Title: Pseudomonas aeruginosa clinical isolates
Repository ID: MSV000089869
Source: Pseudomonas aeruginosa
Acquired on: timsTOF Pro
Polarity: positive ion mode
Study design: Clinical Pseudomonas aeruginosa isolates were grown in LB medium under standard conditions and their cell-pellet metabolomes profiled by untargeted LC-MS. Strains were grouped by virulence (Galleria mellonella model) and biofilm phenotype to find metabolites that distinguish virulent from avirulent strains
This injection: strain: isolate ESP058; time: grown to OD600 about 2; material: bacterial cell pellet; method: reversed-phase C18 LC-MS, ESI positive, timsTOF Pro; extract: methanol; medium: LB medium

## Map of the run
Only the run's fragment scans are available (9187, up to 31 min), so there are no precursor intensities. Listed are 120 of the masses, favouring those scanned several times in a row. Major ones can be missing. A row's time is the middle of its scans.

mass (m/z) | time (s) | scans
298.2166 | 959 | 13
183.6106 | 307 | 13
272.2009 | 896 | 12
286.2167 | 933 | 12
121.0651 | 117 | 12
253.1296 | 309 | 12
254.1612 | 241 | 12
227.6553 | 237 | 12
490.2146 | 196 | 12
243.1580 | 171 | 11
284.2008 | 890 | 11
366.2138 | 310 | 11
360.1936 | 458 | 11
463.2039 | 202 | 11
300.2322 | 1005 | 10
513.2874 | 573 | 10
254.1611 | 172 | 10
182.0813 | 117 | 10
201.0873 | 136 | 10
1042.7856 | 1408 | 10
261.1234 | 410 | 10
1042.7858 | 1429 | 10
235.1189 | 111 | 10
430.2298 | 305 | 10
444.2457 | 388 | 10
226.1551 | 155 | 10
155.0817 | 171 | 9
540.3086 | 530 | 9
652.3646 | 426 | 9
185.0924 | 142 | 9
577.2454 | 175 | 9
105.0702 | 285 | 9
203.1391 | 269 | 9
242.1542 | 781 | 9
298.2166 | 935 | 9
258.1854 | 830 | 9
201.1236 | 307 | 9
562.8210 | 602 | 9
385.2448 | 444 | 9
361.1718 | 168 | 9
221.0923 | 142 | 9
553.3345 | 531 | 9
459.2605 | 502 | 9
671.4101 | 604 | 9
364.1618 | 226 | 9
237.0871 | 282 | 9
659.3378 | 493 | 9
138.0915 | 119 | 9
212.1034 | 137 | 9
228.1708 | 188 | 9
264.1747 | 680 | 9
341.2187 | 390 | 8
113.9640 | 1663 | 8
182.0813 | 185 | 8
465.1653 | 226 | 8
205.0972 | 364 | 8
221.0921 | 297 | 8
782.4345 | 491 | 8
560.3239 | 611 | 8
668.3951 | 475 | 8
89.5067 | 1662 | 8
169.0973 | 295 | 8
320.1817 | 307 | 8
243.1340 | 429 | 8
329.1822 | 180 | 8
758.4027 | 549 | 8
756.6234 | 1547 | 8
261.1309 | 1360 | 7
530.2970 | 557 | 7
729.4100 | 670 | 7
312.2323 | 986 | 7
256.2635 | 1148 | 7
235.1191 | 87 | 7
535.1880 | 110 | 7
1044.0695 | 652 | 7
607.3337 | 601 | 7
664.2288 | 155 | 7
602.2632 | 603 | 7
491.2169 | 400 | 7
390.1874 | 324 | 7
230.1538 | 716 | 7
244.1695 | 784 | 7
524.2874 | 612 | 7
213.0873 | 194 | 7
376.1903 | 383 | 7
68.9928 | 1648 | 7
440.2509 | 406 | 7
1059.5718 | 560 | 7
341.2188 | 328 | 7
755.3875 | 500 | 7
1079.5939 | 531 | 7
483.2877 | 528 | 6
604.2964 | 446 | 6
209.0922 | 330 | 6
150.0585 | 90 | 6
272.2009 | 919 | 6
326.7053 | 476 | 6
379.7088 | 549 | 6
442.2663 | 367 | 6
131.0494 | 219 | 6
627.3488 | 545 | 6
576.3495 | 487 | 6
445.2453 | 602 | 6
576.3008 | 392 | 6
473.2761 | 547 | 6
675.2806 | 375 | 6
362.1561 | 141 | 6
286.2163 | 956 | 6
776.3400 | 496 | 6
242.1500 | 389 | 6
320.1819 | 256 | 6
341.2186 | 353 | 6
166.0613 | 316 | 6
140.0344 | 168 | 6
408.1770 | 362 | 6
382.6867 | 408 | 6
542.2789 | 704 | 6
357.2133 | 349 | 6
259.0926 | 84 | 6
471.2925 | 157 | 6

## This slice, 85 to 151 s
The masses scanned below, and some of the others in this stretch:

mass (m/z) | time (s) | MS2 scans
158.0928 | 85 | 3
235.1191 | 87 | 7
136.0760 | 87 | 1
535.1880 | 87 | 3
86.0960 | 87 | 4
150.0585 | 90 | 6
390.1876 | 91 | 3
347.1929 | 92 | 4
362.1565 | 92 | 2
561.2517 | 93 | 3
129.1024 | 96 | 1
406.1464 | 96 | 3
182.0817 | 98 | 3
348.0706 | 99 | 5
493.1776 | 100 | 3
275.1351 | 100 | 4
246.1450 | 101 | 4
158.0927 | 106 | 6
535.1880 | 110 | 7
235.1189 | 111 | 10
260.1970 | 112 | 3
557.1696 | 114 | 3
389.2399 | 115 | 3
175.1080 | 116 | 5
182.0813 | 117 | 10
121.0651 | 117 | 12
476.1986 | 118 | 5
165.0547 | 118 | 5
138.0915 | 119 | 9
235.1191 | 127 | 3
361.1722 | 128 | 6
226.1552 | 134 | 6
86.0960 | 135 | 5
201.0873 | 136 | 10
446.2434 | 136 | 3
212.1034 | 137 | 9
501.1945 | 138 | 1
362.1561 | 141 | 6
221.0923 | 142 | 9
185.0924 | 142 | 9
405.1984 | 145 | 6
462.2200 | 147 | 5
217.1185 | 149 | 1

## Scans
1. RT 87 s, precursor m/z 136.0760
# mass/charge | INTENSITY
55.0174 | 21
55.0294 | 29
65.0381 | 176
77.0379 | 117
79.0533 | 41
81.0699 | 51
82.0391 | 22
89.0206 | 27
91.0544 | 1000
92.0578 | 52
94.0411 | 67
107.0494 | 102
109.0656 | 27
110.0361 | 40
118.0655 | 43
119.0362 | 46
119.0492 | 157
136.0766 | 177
The ion is C8H10NO+. May be an in-source fragment. Estimated probability 1.00.
Peak assignments:
- 136.0766: precursor
- 119.0492: C8H7O+ (NH3 lost)
- 118.0655: C8H8N+ (H2O lost)
- 107.0494: C7H7O+ (CH3N lost)
- 91.0544: C7H7+ (CH3NO lost)
- 81.0699: C6H9+ (C2HNO lost)
- 79.0533: C6H7+ (C2H3NO lost)
- 77.0379: C6H5+ (C2H5NO lost)
- 65.0381: C5H5+ (C3H5NO lost)

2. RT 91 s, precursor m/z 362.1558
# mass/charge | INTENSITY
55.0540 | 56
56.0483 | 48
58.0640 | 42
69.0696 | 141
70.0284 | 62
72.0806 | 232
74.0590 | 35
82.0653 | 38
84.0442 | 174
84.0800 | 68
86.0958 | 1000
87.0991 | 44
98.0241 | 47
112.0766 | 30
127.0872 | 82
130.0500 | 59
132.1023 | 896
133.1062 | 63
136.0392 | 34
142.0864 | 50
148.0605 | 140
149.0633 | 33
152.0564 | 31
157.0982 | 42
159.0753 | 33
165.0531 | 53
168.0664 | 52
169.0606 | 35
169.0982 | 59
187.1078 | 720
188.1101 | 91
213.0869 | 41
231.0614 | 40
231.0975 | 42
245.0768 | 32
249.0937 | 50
C14H24N3O8+; most likely C14H23N3O8 as [M+H]+. No structure assigned. Estimated probability 0.97.
Peak assignments:
- 231.0975: C9H15N2O5+
- 231.0614: C8H11N2O6+
- 213.0869: C9H13N2O4+
- 187.1078: C8H15N2O3+
- 169.0982: C8H13N2O2+
- 168.0664: C8H10NO3+
- 157.0982: C7H13N2O2+
- 148.0605: C5H10NO4+
- 142.0864: C7H12NO2+
- 132.1023: C6H14NO2+
- 130.0500: C5H8NO3+
- 127.0872: C6H11N2O+
- 98.0241: C4H4NO2+
- 86.0958: C5H12N+
- 84.0800: C5H10N+
- 84.0442: C4H6NO+
- 72.0806: C4H10N+
- 70.0284: C3H4NO+
- 69.0696: C5H9+
- 55.0540: C4H7+

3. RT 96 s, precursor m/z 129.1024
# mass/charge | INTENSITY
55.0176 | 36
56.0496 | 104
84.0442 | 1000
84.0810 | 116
The ion is C6H13N2O+. May be an in-source fragment. Estimated probability 1.00.
Peak assignments:
- 84.0810: C5H10N+ (CH3NO lost)
- 84.0442: C4H6NO+ (C2H7N lost)
- 56.0496: C3H6N+ (C3H7NO lost)

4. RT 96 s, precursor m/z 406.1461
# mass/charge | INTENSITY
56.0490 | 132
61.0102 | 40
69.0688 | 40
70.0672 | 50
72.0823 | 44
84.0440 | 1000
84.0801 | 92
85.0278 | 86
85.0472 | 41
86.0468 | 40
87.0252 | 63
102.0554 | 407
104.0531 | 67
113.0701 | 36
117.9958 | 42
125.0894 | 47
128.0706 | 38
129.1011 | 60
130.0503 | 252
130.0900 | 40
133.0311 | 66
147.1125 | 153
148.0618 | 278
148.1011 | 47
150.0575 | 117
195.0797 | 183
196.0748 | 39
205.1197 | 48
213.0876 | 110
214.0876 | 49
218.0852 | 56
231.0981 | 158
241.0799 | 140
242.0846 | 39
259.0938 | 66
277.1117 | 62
C15H24N3O10+; most likely C15H23N3O10 as [M+H]+. No structure assigned. Estimated probability 0.96.
Structure candidates for C15H23N3O10 [M+H]+, most likely first:
- H-Glu-Glu-Glu-OH, NC(CCC(=O)O)C(=O)NC(CCC(=O)O)C(=O)NC(CCC(=O)O)C(=O)O: 0.49
- NC(CCC(=O)O)C(=O)OC(=O)CCC(N)C(=O)OC(=O)C(N)CCC(=O)O: 0.03
- not listed: 0.48
Peak assignments:
- 259.0938: C10H15N2O6+
- 231.0981: C9H15N2O5+
- 213.0876: C9H13N2O4+
- 147.1125: C6H15N2O2+
- 130.0503: C5H8NO3+
- 102.0554: C4H8NO2+
- 85.0278: C4H5O2+
- 84.0801: C5H10N+
- 84.0440: C4H6NO+
- 56.0490: C3H6N+

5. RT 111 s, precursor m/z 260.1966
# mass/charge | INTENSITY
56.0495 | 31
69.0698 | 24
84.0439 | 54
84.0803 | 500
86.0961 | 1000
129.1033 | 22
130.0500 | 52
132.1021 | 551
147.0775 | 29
The ion is C12H26N3O3+. Estimated probability 1.00. Likely class: Carboxylic acids and derivatives.
Peak assignments:
- 132.1021: C6H14NO2+
- 130.0500: C5H8NO3+
- 86.0961: C5H12N+
- 84.0803: C5H10N+
- 84.0439: C4H6NO+

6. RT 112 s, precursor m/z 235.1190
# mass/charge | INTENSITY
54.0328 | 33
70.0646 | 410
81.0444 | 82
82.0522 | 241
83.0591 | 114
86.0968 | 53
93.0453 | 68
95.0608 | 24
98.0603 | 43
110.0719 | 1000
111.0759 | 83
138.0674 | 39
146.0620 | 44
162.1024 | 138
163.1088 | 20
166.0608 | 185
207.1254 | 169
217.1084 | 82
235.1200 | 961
Cyclo(his-pro), C11H14N4O2, [M+H]+, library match (level 2). SMILES O=C1NC(Cc2cnc[nH]2)C(=O)N2CCCC12.
Peak assignments:
- 235.1200: precursor
- 217.1084: C11H13N4O+ (H2O lost)
- 166.0608: C7H8N3O2+ (C4H7N lost)
- 162.1024: C9H12N3+ (C2H3NO2 lost)
- 110.0719: C5H8N3+
- 98.0603: C5H8NO+
- 95.0608: C5H7N2+
- 93.0453: C5H5N2+
- 81.0444: C4H5N2+
- 70.0646: C4H8N+

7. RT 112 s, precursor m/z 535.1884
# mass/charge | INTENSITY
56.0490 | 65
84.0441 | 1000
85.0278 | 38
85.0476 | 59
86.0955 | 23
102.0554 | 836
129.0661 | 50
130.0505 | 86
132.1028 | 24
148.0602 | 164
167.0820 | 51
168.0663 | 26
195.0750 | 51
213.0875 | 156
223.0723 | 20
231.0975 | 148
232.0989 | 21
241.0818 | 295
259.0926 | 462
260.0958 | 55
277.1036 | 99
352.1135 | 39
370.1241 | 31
C20H31N4O13+; most likely C20H30N4O13 as [M+H]+. No structure assigned. Estimated probability 1.00.
Structure candidates for C20H30N4O13 [M+H]+, most likely first:
- NC(CCC(=O)O)C(=O)NC(CCC(=O)O)C(=O)NC(CCC(=O)O)C(=O)NC(CCC(=O)O)C(=O)O (in silico): 0.12
- NC(CCC(=O)NC(CCC(=O)O)C(=O)NC(CCC(=O)NC(CCC(=O)O)C(=O)O)C(=O)O)C(=O)O: 0.06
- NC(CCC(=O)O)C(=O)NC(CCC(=O)NC(CCC(=O)NC(CCC(=O)O)C(=O)O)C(=O)O)C(=O)O: 0.03
- not listed: 0.79
Peak assignments:
- 277.1036: C10H17N2O7+
- 259.0926: C10H15N2O6+
- 241.0818: C10H13N2O5+
- 231.0975: C9H15N2O5+
- 213.0875: C9H13N2O4+
- 167.0820: C8H11N2O2+
- 148.0602: C5H10NO4+
- 130.0505: C5H8NO3+
- 129.0661: C5H9N2O2+
- 102.0554: C4H8NO2+
- 84.0441: C4H6NO+
- 56.0490: C3H6N+

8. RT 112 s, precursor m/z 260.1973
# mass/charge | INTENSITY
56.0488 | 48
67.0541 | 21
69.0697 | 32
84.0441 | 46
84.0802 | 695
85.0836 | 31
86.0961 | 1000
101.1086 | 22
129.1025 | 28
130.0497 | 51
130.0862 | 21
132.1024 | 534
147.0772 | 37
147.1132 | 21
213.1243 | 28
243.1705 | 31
The ion is C12H26N3O3+. Estimated probability 1.00.
Peak assignments:
- 132.1024: C6H14NO2+
- 130.0497: C5H8NO3+
- 86.0961: C5H12N+
- 84.0802: C5H10N+
- 84.0441: C4H6NO+
- 56.0488: C3H6N+

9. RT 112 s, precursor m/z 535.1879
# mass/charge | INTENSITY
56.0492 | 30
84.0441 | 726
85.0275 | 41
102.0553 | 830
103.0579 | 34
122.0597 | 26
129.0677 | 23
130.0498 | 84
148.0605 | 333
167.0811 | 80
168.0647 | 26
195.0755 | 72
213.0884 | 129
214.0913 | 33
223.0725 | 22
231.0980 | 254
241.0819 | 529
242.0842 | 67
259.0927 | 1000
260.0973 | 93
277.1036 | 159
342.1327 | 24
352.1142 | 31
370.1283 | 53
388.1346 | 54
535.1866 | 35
C20H31N4O13+; most likely C20H30N4O13 as [M+H]+. No structure assigned. Estimated probability 1.00.
Structure candidates for C20H30N4O13 [M+H]+, most likely first:
- NC(CCC(=O)O)C(=O)NC(CCC(=O)O)C(=O)NC(CCC(=O)O)C(=O)NC(CCC(=O)O)C(=O)O (in silico): 0.12
- NC(CCC(=O)NC(CCC(=O)O)C(=O)NC(CCC(=O)NC(CCC(=O)O)C(=O)O)C(=O)O)C(=O)O: 0.06
- NC(CCC(=O)O)C(=O)NC(CCC(=O)NC(CCC(=O)NC(CCC(=O)O)C(=O)O)C(=O)O)C(=O)O: 0.03
- not listed: 0.79
Peak assignments:
- 535.1866: precursor
- 388.1346: C15H22N3O9+
- 277.1036: C10H17N2O7+
- 259.0927: C10H15N2O6+
- 241.0819: C10H13N2O5+
- 231.0980: C9H15N2O5+
- 167.0811: C8H11N2O2+
- 148.0605: C5H10NO4+
- 130.0498: C5H8NO3+
- 102.0553: C4H8NO2+
- 84.0441: C4H6NO+

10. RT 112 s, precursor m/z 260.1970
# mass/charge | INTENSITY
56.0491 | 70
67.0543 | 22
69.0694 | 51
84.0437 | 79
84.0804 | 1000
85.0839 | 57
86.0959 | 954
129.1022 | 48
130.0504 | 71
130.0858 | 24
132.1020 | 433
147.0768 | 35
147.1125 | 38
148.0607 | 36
The ion is C12H26N3O3+. Estimated probability 1.00.
Peak assignments:
- 132.1020: C6H14NO2+
- 130.0504: C5H8NO3+
- 129.1022: C6H13N2O+
- 86.0959: C5H12N+
- 84.0804: C5H10N+
- 84.0437: C4H6NO+
- 69.0694: C5H9+
- 56.0491: C3H6N+

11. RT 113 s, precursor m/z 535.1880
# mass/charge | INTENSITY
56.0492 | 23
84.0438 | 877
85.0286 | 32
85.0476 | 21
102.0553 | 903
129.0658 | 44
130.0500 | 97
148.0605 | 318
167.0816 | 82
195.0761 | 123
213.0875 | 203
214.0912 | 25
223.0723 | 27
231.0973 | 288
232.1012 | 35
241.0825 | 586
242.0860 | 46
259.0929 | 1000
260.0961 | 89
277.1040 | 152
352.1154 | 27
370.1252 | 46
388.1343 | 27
C20H31N4O13+; most likely C20H30N4O13 as [M+H]+. No structure assigned. Estimated probability 1.00.
Structure candidates for C20H30N4O13 [M+H]+, most likely first:
- NC(CCC(=O)O)C(=O)NC(CCC(=O)O)C(=O)NC(CCC(=O)O)C(=O)NC(CCC(=O)O)C(=O)O (in silico): 0.12
- NC(CCC(=O)NC(CCC(=O)O)C(=O)NC(CCC(=O)NC(CCC(=O)O)C(=O)O)C(=O)O)C(=O)O: 0.06
- NC(CCC(=O)O)C(=O)NC(CCC(=O)NC(CCC(=O)NC(CCC(=O)O)C(=O)O)C(=O)O)C(=O)O: 0.03
- not listed: 0.79
Peak assignments:
- 370.1252: C15H20N3O8+
- 277.1040: C10H17N2O7+
- 259.0929: C10H15N2O6+
- 241.0825: C10H13N2O5+
- 231.0973: C9H15N2O5+
- 213.0875: C9H13N2O4+
- 195.0761: C9H11N2O3+
- 167.0816: C8H11N2O2+
- 148.0605: C5H10NO4+
- 130.0500: C5H8NO3+
- 129.0658: C5H9N2O2+
- 102.0553: C4H8NO2+
- 84.0438: C4H6NO+

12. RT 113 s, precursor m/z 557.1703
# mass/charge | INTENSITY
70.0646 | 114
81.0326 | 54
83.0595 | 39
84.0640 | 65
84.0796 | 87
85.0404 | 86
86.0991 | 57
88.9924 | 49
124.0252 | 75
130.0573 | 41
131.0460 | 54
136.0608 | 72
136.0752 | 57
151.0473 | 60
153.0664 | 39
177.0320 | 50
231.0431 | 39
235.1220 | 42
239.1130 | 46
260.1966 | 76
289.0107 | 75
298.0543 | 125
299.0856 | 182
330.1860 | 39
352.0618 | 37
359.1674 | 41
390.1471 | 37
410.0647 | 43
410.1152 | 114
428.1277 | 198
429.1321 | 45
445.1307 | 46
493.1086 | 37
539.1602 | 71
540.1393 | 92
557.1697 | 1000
Comes out with scan 7, and the two masses fit one molecule, C20H30N4O13, as [M+H]+ there and [M+Na]+ here. That would make the ion C20H30N4NaO13+.
Peak assignments:
- 557.1697: precursor
- 539.1602: C20H28N4NaO12+ (H2O lost)
- 428.1277: C15H23N3NaO10+
- 410.0647: C10H17N3NaO13+
- 390.1471: C13H25N3NaO9+
- 299.0856: C10H16N2NaO7+
- 298.0543: C10H13NNaO8+
- 260.1966: C12H26N3O3+
- 177.0320: C11H6NaO+
- 153.0664: C7H9N2O2+
- 136.0752: C8H10NO+
- 136.0608: C4H10NO4+
- 85.0404: C3H5N2O+
- 83.0595: C4H7N2+
- 81.0326: C3H3N3+•
- 70.0646: C4H8N+

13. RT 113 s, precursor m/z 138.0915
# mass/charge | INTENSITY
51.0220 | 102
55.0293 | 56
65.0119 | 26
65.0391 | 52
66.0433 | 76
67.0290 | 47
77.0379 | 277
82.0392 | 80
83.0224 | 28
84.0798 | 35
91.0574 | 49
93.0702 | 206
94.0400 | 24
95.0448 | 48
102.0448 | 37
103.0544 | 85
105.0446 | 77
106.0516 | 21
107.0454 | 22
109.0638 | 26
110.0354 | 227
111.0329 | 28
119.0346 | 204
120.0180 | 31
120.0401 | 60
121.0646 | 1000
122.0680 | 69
The ion is C8H12NO+. This ion alone may not settle the call. Estimated probability 0.98.
Peak assignments:
- 121.0646: C8H9O+ (NH3 lost)
- 103.0544: C8H7+ (H2O + NH3 lost)
- 93.0702: C7H9+ (CH3NO lost)
- 77.0379: C6H5+ (C2H7NO lost)
- 65.0391: C5H5+ (C3H7NO lost)

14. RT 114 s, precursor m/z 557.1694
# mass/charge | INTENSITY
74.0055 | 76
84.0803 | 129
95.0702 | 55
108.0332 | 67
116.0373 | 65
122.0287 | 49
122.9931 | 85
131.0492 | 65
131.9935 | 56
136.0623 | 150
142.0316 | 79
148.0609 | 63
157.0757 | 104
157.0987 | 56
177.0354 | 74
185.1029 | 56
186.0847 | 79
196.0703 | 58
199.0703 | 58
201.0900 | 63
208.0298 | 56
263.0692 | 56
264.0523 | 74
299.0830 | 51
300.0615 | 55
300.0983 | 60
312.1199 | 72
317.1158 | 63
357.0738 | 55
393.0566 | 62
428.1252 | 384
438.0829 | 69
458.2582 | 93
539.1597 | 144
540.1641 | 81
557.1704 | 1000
Appears at about the same time as scan 7, and together they fit one molecule, C20H30N4O13, as [M+H]+ there and [M+Na]+ here. So this ion is probably C20H30N4NaO13+.
Peak assignments:
- 557.1704: precursor
- 539.1597: C20H28N4NaO12+ (H2O lost)
- 438.0829: C11H19N4NaO13+•
- 300.0983: C15H14N3O4+
- 300.0615: C14H10N3O5+
- 201.0900: C11H11N3O+•
- 196.0703: C6H11N3NaO3+
- 186.0847: C5H13N3NaO3+
- 185.1029: C7H13N4O2+
- 157.0757: C10H9N2+
- 148.0609: C5H10NO4+
- 136.0623: C7H8N2O+•
- 131.9935: C3H2NO5+
- 131.0492: C9H7O+
- 116.0373: C7H4N2+•
- 84.0803: C5H10N+

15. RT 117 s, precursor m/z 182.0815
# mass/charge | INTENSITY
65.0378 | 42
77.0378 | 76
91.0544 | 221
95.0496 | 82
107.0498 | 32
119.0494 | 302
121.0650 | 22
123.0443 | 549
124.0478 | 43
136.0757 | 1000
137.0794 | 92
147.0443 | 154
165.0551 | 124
Level 2: Tyrosine | C9H11NO3 | [M+H]+ | NC(Cc1ccc(O)cc1)C(=O)O Regioisomers cannot be ruled out by MS2.
Peak assignments:
- 165.0551: C9H9O3+ (NH3 lost)
- 147.0443: C9H7O2+ (H2O + NH3 lost)
- 136.0757: C8H10NO+ (CH2O2 lost)
- 123.0443: C7H7O2+ (C2H5NO lost)
- 121.0650: C8H9O+ (CH3NO2 lost)
- 119.0494: C8H7O+ (CH5NO2 lost)
- 107.0498: C7H7O+ (C2H5NO2 lost)
- 95.0496: C6H7O+ (C3H5NO2 lost)
- 91.0544: C7H7+ (C2H5NO3 lost)
- 77.0378: C6H5+
- 65.0378: C5H5+

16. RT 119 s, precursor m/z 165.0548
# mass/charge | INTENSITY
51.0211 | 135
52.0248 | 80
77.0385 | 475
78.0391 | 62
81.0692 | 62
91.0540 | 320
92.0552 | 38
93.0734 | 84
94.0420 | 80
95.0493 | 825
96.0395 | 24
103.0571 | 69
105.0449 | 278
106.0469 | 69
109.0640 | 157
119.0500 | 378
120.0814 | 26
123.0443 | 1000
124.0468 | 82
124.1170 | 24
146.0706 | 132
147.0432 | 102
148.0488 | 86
Elutes with scan 15, and together they fit one molecule, C9H11NO3, as [M+H]+ there and [M+H-NH3]+ here. That would make the ion C9H9O3+.
Peak assignments:
- 123.0443: C7H7O2+ (C2H2O lost)
- 119.0500: C8H7O+ (CH2O2 lost)
- 109.0640: C7H9O+ (C2O2 lost)
- 95.0493: C6H7O+ (C3H2O2 lost)
- 91.0540: C7H7+ (C2H2O3 lost)
- 81.0692: C6H9+ (C3O3 lost)
- 77.0385: C6H5+ (C3H4O3 lost)

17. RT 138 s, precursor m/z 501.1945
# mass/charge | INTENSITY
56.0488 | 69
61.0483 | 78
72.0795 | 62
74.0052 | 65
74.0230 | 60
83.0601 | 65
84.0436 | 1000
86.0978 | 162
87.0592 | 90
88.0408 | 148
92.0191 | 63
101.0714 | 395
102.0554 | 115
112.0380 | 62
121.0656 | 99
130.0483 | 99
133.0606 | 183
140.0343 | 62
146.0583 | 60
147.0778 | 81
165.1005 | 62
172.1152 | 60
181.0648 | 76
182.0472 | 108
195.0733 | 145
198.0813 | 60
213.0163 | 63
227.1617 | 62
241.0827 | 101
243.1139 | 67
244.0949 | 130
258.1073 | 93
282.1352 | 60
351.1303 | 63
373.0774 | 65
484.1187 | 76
C19H29N6O10+; most likely C19H28N6O10 as [M+H]+. No structure assigned. A better scan would help confirm this. Estimated probability 0.89.
Structure candidates for C19H28N6O10 [M+H]+, most likely first:
- NC(=O)CCC(NC(=O)C(CCC(=O)O)NC(=O)C1CCC(=O)N1)C(=O)NC(CC(N)=O)C(=O)O (in silico): 0.18
- not listed: 0.82
Peak assignments:
- 373.0774: C16H13N4O7+
- 282.1352: C14H20NO5+
- 243.1139: C14H15N2O2+
- 227.1617: C9H19N6O+
- 195.0733: C4H11N4O5+
- 181.0648: C13H9O+
- 140.0343: C6H6NO3+
- 133.0606: C4H9N2O3+
- 121.0656: C8H9O+
- 102.0554: C4H8NO2+
- 101.0714: C4H9N2O+
- 84.0436: C4H6NO+
- 83.0601: C4H7N2+
- 74.0230: C2H4NO2+
- 56.0488: C3H6N+

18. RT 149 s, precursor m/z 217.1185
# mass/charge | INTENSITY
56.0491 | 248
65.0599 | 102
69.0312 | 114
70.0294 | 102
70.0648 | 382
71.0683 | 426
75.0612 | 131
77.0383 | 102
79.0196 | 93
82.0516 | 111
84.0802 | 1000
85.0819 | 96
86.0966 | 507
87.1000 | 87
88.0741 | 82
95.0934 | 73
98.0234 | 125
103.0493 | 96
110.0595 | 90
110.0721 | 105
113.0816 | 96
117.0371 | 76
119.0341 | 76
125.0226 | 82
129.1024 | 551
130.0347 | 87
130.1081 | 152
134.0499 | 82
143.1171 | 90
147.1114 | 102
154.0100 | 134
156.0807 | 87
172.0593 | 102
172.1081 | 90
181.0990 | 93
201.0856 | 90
The ion is C9H17N2O4+. Estimated probability 0.94.
Peak assignments:
- 143.1171: C7H15N2O+ (C2H2O3 lost)
- 129.1024: C6H13N2O+ (C3H4O3 lost)
- 125.0226: C6H5O3+
- 119.0341: C4H7O4+ (C5H10N2 lost)
- 110.0595: C6H8NO+
- 103.0493: C3H7N2O2+
- 98.0234: C4H4NO2+
- 86.0966: C5H12N+
- 84.0802: C5H10N+
- 77.0383: C6H5+
- 70.0648: C4H8N+
- 70.0294: C3H4NO+
- 56.0491: C3H6N+

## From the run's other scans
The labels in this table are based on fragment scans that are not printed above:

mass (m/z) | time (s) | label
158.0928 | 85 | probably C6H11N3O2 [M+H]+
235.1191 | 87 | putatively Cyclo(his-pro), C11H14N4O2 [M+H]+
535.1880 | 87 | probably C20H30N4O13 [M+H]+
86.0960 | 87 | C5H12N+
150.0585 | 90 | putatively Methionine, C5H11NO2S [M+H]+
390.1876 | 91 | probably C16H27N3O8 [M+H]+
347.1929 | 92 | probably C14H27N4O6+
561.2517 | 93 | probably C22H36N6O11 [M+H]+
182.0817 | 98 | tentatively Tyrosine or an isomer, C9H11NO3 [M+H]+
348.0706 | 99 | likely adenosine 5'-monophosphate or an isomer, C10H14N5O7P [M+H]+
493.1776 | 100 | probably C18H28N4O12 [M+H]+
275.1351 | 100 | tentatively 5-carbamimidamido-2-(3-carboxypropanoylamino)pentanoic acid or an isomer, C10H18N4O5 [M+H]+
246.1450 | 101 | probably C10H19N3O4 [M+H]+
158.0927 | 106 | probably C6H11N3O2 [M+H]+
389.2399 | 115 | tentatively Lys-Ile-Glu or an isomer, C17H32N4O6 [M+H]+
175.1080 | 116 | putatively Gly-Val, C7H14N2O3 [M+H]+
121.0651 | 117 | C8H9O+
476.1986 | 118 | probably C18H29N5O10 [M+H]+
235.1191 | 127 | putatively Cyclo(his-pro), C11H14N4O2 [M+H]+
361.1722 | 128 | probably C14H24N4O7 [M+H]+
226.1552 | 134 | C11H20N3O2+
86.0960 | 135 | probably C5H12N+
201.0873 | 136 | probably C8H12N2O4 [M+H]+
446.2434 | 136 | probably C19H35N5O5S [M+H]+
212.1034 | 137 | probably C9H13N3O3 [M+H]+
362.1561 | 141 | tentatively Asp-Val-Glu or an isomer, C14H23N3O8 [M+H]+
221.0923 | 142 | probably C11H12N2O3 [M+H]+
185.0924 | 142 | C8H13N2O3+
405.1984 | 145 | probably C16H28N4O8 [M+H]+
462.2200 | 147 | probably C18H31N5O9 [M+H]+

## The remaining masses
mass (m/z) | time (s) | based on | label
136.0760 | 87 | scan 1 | C8H10NO+
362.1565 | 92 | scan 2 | probably C14H23N3O8 [M+H]+
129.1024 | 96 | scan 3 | C6H13N2O+
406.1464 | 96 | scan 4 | probably C15H23N3O10 [M+H]+
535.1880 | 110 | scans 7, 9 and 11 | probably C20H30N4O13 [M+H]+
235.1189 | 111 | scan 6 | putatively Cyclo(his-pro), C11H14N4O2 [M+H]+
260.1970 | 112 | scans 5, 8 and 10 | C12H26N3O3+
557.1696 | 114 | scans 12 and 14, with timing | probably [M+Na]+ of the molecule that gives 535.1880 (C20H30N4O13)
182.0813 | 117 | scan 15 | putatively Tyrosine, C9H11NO3 [M+H]+
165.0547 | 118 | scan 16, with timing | probably [M+H-NH3]+ of the molecule that gives 182.0813 (putatively Tyrosine)
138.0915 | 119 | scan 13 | probably C8H12NO+
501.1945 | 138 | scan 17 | probably C19H28N6O10 [M+H]+
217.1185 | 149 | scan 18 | C9H17N2O4+

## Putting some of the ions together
- At 110 s, 2 masses probably come from one molecule, C20H30N4O13: 535.1880 [M+H]+ and 557.1696 [M+Na]+.
- At 117 s, 2 masses probably come from one molecule, putatively Tyrosine (C9H11NO3): 182.0813 [M+H]+ and 165.0547 [M+H-NH3]+.